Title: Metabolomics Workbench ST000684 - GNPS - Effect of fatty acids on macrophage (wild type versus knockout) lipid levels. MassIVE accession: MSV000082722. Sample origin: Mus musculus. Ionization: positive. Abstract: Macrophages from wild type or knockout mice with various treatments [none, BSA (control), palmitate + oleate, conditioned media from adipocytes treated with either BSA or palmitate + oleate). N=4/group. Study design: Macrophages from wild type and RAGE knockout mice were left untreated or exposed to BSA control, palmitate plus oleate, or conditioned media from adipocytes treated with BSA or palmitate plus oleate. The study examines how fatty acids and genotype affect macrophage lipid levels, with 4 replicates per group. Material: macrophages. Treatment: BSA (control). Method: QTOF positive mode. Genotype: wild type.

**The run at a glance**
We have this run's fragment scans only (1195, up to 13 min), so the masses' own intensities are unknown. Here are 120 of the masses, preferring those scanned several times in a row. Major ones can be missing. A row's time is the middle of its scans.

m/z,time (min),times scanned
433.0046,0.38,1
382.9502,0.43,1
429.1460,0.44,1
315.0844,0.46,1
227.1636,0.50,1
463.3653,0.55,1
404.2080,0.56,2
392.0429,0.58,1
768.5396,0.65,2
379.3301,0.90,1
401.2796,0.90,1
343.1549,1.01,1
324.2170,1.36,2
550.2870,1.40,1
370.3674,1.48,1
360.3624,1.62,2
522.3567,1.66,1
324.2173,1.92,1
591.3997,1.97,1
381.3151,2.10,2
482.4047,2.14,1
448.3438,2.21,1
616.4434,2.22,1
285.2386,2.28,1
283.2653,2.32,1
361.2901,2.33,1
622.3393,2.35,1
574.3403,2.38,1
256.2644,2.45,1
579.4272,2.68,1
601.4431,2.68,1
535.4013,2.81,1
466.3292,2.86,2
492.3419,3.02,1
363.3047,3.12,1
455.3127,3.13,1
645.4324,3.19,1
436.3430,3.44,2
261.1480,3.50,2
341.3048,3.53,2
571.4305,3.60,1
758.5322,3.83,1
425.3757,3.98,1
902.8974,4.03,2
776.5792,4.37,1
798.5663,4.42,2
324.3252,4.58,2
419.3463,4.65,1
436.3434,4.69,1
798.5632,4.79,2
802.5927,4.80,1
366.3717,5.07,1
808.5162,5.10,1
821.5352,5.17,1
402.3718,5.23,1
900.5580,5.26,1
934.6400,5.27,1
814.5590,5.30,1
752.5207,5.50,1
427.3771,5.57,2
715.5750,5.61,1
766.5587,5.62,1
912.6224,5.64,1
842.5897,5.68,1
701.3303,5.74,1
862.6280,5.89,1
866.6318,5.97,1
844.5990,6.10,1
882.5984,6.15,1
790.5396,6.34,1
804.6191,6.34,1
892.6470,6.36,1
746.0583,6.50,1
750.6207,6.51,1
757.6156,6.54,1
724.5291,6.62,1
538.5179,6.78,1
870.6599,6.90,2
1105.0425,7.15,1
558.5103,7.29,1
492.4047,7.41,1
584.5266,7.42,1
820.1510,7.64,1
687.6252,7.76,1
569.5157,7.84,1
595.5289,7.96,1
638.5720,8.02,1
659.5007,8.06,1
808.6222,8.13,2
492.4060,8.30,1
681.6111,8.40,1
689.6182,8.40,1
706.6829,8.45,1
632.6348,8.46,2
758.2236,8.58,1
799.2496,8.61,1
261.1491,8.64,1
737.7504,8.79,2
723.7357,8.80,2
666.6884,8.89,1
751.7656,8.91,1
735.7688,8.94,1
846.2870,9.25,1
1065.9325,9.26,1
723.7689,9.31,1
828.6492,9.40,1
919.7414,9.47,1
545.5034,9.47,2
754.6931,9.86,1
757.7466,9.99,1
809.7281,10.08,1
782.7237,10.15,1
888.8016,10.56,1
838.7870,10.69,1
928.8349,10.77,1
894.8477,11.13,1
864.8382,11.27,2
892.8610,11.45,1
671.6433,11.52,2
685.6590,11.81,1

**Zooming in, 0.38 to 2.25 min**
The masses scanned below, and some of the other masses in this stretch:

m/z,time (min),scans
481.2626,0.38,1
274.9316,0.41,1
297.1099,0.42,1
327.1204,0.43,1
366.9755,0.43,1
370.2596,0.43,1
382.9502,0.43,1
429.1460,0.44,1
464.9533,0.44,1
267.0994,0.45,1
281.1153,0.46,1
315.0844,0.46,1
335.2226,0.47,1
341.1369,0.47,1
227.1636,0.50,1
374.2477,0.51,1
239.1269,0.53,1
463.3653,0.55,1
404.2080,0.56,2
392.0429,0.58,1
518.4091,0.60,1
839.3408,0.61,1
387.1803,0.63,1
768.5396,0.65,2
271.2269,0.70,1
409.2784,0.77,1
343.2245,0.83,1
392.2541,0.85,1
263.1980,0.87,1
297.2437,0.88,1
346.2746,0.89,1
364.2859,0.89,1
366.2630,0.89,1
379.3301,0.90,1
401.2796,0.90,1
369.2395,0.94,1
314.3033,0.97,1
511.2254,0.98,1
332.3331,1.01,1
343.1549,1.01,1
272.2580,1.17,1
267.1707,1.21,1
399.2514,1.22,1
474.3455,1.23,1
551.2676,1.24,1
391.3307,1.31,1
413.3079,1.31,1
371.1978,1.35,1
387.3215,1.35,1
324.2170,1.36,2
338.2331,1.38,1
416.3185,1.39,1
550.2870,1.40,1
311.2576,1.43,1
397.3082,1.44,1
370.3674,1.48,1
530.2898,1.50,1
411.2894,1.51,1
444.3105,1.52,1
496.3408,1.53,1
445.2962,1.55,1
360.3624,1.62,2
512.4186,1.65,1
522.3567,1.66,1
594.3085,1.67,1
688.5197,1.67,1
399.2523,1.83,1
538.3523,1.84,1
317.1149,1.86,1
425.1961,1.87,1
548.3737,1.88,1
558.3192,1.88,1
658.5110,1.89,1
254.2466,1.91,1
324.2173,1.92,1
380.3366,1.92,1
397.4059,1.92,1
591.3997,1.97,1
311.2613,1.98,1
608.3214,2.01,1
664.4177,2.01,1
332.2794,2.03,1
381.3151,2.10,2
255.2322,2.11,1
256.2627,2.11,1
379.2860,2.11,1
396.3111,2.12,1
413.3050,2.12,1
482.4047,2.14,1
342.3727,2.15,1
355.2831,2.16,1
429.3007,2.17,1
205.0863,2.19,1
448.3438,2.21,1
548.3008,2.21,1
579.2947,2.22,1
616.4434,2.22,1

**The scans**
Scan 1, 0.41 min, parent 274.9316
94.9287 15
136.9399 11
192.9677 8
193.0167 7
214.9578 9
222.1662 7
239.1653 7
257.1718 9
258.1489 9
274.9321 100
Formula: undetermined. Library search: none.

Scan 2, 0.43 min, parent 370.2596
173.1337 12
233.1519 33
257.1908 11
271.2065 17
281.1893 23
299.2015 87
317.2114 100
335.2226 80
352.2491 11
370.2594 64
Ion C20H36NO5+, likely [M+NH4]+ of C20H32O5; structure open. Likely class: Fatty Acyls.
Peak assignments:
370.2594: precursor
352.2491: C20H34NO4+
335.2226: C20H31O4+
317.2114: C20H29O3+
299.2015: C20H27O2+
281.1893: C20H25O+
271.2065: C19H27O+
257.1908: C18H25O+
173.1337: C13H17+

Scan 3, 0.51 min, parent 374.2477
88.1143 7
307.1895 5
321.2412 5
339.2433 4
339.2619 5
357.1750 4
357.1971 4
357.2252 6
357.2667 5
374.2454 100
Formula: undetermined. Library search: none.

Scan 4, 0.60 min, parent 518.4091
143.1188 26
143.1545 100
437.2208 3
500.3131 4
Low-mass fragments fit 143.1545 C8H19N2+, 143.1188 C7H15N2O+. Formula: undetermined. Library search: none.

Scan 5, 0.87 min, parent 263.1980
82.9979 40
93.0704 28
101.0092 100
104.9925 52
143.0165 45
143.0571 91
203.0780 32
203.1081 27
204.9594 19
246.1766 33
Formula: undetermined. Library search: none.

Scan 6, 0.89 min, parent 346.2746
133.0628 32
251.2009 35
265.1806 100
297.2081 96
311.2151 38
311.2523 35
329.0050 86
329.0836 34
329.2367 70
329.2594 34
Tentative composition C22H36NO2+.

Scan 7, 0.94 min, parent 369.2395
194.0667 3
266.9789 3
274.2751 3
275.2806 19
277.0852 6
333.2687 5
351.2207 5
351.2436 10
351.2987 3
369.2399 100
Tentative composition C22H34NaO3+. This ion alone may not settle the call.

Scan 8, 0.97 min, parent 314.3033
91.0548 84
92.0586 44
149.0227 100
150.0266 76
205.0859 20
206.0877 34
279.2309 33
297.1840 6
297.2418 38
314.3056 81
The ion is C19H40NO2+. Some main peaks are unassigned, so the spectrum may be mixed.

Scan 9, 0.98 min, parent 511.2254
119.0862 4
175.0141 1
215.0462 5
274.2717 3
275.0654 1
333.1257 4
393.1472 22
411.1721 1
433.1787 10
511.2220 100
Mass differences fit C6H6 to 433.1787. Low-mass fragments fit 119.0862 C9H11+. Formula: undetermined. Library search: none.

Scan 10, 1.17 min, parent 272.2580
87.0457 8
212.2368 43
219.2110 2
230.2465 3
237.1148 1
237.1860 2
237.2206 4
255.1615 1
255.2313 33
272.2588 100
Ion C16H34NO2+, likely [M+H]+ of C16H33NO2; structure open.
Structure candidates for C16H33NO2 [M+H]+, most likely first:
0.13 CCCCCCCCCCCCNCCOC(C)=O (in silico)
0.87 not listed
Peak assignments:
272.2588: precursor
255.2313: C16H31O2+
237.2206: C16H29O+
230.2465: C14H32NO+
219.2110: C16H27+
212.2368: C14H30N+

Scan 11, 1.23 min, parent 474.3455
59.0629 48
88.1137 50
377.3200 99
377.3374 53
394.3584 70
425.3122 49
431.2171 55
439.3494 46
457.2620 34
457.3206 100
Mass differences fit NH3 to 457.3206. Formula: undetermined. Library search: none.

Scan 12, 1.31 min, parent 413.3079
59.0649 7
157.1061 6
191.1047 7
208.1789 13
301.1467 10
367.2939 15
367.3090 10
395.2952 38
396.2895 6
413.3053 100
Tentative composition C27H41O3+. This scan alone may not settle the call.

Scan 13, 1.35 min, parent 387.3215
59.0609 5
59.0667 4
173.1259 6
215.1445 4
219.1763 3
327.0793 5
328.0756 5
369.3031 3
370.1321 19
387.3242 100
Low-mass fragments fit 59.0609 C2H7N2+. Formula: undetermined. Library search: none.

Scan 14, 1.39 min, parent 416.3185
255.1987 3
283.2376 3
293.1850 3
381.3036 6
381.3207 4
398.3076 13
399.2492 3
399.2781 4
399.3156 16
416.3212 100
Mass differences fit H2O to 398.3076. Ranked ion formulas (unconfirmed): C26H42NO3+, score 0.67; C23H46NO3S+, score 0.33. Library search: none.

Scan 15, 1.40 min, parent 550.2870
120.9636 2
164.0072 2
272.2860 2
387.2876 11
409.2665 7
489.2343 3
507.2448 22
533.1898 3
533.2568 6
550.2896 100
The ion is C27H46NNaO7P+. Likely class: Glycerophospholipids.
Peak assignments:
550.2896: precursor
507.2448: C25H41NaO7P+
489.2343: C25H39NaO6P+
164.0072: C2H8NNaO4P+

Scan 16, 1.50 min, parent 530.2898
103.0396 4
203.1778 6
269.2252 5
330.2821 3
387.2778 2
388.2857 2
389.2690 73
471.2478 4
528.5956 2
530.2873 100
The ion is C26H45NO8P+. Likely class: Glycerophospholipids.
Peak assignments:
530.2873: precursor
471.2478: C24H40O7P+
389.2690: C24H37O4+
269.2252: C20H29+
103.0396: C4H7O3+

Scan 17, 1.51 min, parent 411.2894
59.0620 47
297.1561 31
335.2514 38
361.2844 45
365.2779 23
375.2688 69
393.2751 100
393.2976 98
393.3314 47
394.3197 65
Mass differences fit 2 H2O to 375.2688. Formula: undetermined. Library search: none.

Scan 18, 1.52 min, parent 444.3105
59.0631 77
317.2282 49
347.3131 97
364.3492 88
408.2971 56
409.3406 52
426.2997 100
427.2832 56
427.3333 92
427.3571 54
Tentative composition C27H42NO4+.

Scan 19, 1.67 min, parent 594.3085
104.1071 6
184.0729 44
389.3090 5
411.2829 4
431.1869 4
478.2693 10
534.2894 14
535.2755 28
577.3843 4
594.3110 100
Mass differences fit C2H4O2 to 534.2894. Low-mass fragments fit 104.1071 C5H14NO+. Formula: undetermined. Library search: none.

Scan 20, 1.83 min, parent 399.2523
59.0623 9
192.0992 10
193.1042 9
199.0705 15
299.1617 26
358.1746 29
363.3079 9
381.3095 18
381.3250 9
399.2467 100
Formula: undetermined. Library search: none.

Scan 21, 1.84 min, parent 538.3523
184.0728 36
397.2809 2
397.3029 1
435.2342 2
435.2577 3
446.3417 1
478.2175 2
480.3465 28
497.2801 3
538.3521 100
Ion C26H53NO8P+, likely [M+H]+ of C26H52NO8P; structure open. Likely class: Glycerophospholipids.
Peak assignments:
538.3521: precursor
480.3465: C24H51NO6P+
184.0728: C5H15NO4P+

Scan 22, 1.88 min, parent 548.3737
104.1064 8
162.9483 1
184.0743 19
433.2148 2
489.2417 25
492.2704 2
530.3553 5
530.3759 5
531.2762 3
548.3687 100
[M+H]+ of LPC 20:2, C28H54NO7P (rule-based lipid annotation).
Peak assignments:
548.3687: precursor
184.0743: C5H15NO4P+
104.1064: C5H14NO+

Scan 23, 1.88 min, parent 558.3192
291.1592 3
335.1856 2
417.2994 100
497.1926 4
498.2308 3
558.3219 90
The ion is C28H49NO8P+. Likely class: Glycerophospholipids.
Peak assignments:
558.3219: precursor
417.2994: C26H41O4+

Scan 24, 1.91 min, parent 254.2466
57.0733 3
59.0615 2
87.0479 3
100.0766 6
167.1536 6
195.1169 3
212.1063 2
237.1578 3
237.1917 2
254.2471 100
Formula: undetermined. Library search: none.

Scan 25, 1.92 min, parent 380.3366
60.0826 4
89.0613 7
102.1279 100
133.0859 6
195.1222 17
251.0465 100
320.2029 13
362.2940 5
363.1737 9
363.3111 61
The ion is C20H46NO5+.
Peak assignments:
363.3111: C20H43O5+
195.1222: C8H19O5+

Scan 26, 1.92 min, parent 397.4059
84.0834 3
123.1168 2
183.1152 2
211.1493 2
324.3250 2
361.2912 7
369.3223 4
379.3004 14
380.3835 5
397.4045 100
Low-mass fragments fit 123.1168 C9H15+. Formula: undetermined. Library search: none.

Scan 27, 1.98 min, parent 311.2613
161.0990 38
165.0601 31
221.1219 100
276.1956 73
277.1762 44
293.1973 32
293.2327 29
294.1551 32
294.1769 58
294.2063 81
Formula: undetermined. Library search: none.

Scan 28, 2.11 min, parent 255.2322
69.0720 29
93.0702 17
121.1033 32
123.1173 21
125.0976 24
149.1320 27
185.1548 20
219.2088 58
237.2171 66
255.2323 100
The ion is C16H31O2+.

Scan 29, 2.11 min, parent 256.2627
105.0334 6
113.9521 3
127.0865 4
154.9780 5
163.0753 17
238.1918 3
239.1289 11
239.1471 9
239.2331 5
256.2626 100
Tentative composition C16H34NO+. The call may need more than this one scan.

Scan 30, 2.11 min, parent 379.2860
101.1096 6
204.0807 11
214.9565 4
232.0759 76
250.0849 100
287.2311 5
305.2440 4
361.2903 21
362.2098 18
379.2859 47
Tentative composition C23H39O4+. This scan alone may not settle the call. Some main peaks are unassigned, so the spectrum may be mixed.

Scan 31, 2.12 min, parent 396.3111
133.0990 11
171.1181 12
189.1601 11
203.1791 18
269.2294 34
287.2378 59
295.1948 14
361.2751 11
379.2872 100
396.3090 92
The ion is C23H42NO4+.

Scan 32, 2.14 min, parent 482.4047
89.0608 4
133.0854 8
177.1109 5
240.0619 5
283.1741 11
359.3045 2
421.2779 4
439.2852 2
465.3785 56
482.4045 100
Ion C25H56NO7+, likely [M+NH4]+ of C25H52O7; structure open. Likely class: Organooxygen compounds. This scan alone may not settle the call.
Structure candidates for C25H52O7 [M+NH4]+, most likely first:
0.20 CCCCCCCCCCCCCOCCOCCOCCOCCOCCOCCO
0.09 CCCCCCCCCCCC(C)OCCOCCOCCOCCOCCOCCO (in silico)
0.71 not listed
Peak assignments:
482.4045: precursor
465.3785: C25H53O7+
283.1741: C12H27O7+

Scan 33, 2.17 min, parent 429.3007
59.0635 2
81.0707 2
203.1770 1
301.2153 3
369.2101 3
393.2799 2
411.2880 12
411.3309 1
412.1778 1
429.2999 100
The ion is C27H41O4+.
Peak assignments:
429.2999: precursor
411.2880: C27H39O3+
393.2799: C27H37O2+
301.2153: C20H29O2+
81.0707: C6H9+

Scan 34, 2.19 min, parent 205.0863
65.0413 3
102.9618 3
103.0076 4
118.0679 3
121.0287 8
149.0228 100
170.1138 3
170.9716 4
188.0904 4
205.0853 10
Likely Monobutyl phthalate, CCCCOC(=O)c1ccccc1C(=O)O or a close isomer (C12H14O4, [M+H-H2O]+). Likely class: Benzene and substituted derivatives.
Structure candidates for C12H14O4 [M+H-H2O]+, most likely first:
0.38 Monobutyl phthalate, CCCCOC(=O)c1ccccc1C(=O)O
0.62 not listed
Peak assignments:
205.0853: precursor
149.0228: C8H5O3+
121.0287: C7H5O2+

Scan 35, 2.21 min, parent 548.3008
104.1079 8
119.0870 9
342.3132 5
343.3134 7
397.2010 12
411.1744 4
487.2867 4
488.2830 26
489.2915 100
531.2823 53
Tentative composition C33H42NO6+. This scan alone may not settle the call.

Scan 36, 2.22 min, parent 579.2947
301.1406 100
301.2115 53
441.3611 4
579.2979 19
Tentative composition C32H44NaO8+. This scan alone may not settle the call.
Peak assignments:
579.2979: precursor
301.1406: C16H22NaO4+

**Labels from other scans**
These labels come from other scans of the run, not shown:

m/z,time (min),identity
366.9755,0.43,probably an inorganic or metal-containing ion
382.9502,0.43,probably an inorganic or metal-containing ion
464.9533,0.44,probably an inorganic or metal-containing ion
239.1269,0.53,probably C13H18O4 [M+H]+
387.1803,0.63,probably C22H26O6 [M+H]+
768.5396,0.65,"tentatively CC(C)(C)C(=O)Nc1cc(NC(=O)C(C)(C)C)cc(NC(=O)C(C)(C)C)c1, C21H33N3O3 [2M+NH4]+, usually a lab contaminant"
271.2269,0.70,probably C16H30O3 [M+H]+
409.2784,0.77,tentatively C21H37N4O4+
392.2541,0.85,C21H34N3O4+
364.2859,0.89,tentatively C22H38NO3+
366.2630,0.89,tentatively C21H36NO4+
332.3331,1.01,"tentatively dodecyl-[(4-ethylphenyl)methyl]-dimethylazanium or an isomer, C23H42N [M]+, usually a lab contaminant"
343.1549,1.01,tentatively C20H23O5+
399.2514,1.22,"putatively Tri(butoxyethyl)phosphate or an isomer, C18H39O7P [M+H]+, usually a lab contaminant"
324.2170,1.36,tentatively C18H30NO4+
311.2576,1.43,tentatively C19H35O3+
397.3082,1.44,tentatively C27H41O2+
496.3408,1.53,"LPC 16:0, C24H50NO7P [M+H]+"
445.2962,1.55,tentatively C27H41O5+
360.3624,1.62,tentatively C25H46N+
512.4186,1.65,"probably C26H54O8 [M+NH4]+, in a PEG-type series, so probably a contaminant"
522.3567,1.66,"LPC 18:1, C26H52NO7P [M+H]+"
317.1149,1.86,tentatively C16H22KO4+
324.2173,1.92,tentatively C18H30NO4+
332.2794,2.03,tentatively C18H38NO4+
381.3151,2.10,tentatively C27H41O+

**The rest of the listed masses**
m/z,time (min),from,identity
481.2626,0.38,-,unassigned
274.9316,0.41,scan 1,unassigned
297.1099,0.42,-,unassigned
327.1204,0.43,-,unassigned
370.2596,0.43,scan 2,probably C20H32O5 [M+NH4]+
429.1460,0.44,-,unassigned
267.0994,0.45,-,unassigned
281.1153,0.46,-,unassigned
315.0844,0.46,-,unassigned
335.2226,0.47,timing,probably [M+H-H2O]+ of the molecule that gives 370.2596 (C20H32O5)
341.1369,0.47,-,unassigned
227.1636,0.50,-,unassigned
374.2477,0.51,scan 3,unassigned
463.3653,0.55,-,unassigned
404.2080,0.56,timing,probably [M+NH4]+ of the molecule that gives 387.1803 (C22H26O6)
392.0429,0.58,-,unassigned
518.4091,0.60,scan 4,unassigned
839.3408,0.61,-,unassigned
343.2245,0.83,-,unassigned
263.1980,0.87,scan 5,unassigned
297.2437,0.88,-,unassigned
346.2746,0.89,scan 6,tentatively C22H36NO2+
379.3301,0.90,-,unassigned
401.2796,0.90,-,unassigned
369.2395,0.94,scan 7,tentatively C22H34NaO3+
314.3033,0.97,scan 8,probably C19H40NO2+ (the spectrum may be mixed)
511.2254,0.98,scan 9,unassigned
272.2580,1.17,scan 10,probably C16H33NO2 [M+H]+
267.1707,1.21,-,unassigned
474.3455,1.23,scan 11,unassigned
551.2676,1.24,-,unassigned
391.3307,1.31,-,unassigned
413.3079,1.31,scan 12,tentatively C27H41O3+
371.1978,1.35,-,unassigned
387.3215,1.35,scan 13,unassigned
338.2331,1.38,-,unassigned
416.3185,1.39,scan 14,unassigned
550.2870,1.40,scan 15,C27H46NNaO7P+
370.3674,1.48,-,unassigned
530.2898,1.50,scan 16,C26H45NO8P+
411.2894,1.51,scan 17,unassigned
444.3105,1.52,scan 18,tentatively C27H42NO4+
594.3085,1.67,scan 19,unassigned
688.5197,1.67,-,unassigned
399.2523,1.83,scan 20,unassigned
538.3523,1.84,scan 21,probably C26H52NO8P [M+H]+
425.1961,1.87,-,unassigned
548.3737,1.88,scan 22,"LPC 20:2, C28H54NO7P [M+H]+"
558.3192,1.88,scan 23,C28H49NO8P+
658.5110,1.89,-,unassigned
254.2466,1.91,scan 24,unassigned
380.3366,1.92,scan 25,"C20H46NO5+, in a PEG-type series, so probably a contaminant"
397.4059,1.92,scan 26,unassigned
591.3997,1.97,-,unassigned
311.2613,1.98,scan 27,unassigned
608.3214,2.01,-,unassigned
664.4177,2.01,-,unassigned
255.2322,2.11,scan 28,probably C16H31O2+
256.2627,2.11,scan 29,tentatively C16H34NO+
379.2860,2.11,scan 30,tentatively C23H39O4+ (the spectrum may be mixed)
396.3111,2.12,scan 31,probably C23H42NO4+
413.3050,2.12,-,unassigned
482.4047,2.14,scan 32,probably C25H52O7 [M+NH4]+
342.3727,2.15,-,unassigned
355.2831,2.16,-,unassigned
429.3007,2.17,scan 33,C27H41O4+
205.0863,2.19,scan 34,"likely Monobutyl phthalate or an isomer, C12H14O4 [M+H-H2O]+, usually a lab contaminant"
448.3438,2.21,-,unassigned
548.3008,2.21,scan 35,tentatively C33H42NO6+
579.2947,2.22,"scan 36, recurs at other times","tentatively C32H44NaO8+ (perhaps background, or a peak's tail)"
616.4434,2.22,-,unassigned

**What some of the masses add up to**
- At 0.43 min, 2 masses probably come from one molecule, C20H32O5: 370.2596 [M+NH4]+ and 335.2226 [M+H-H2O]+.
- At 0.63 min, 2 masses probably come from one molecule, C22H26O6: 387.1803 [M+H]+ and 404.2080 [M+NH4]+.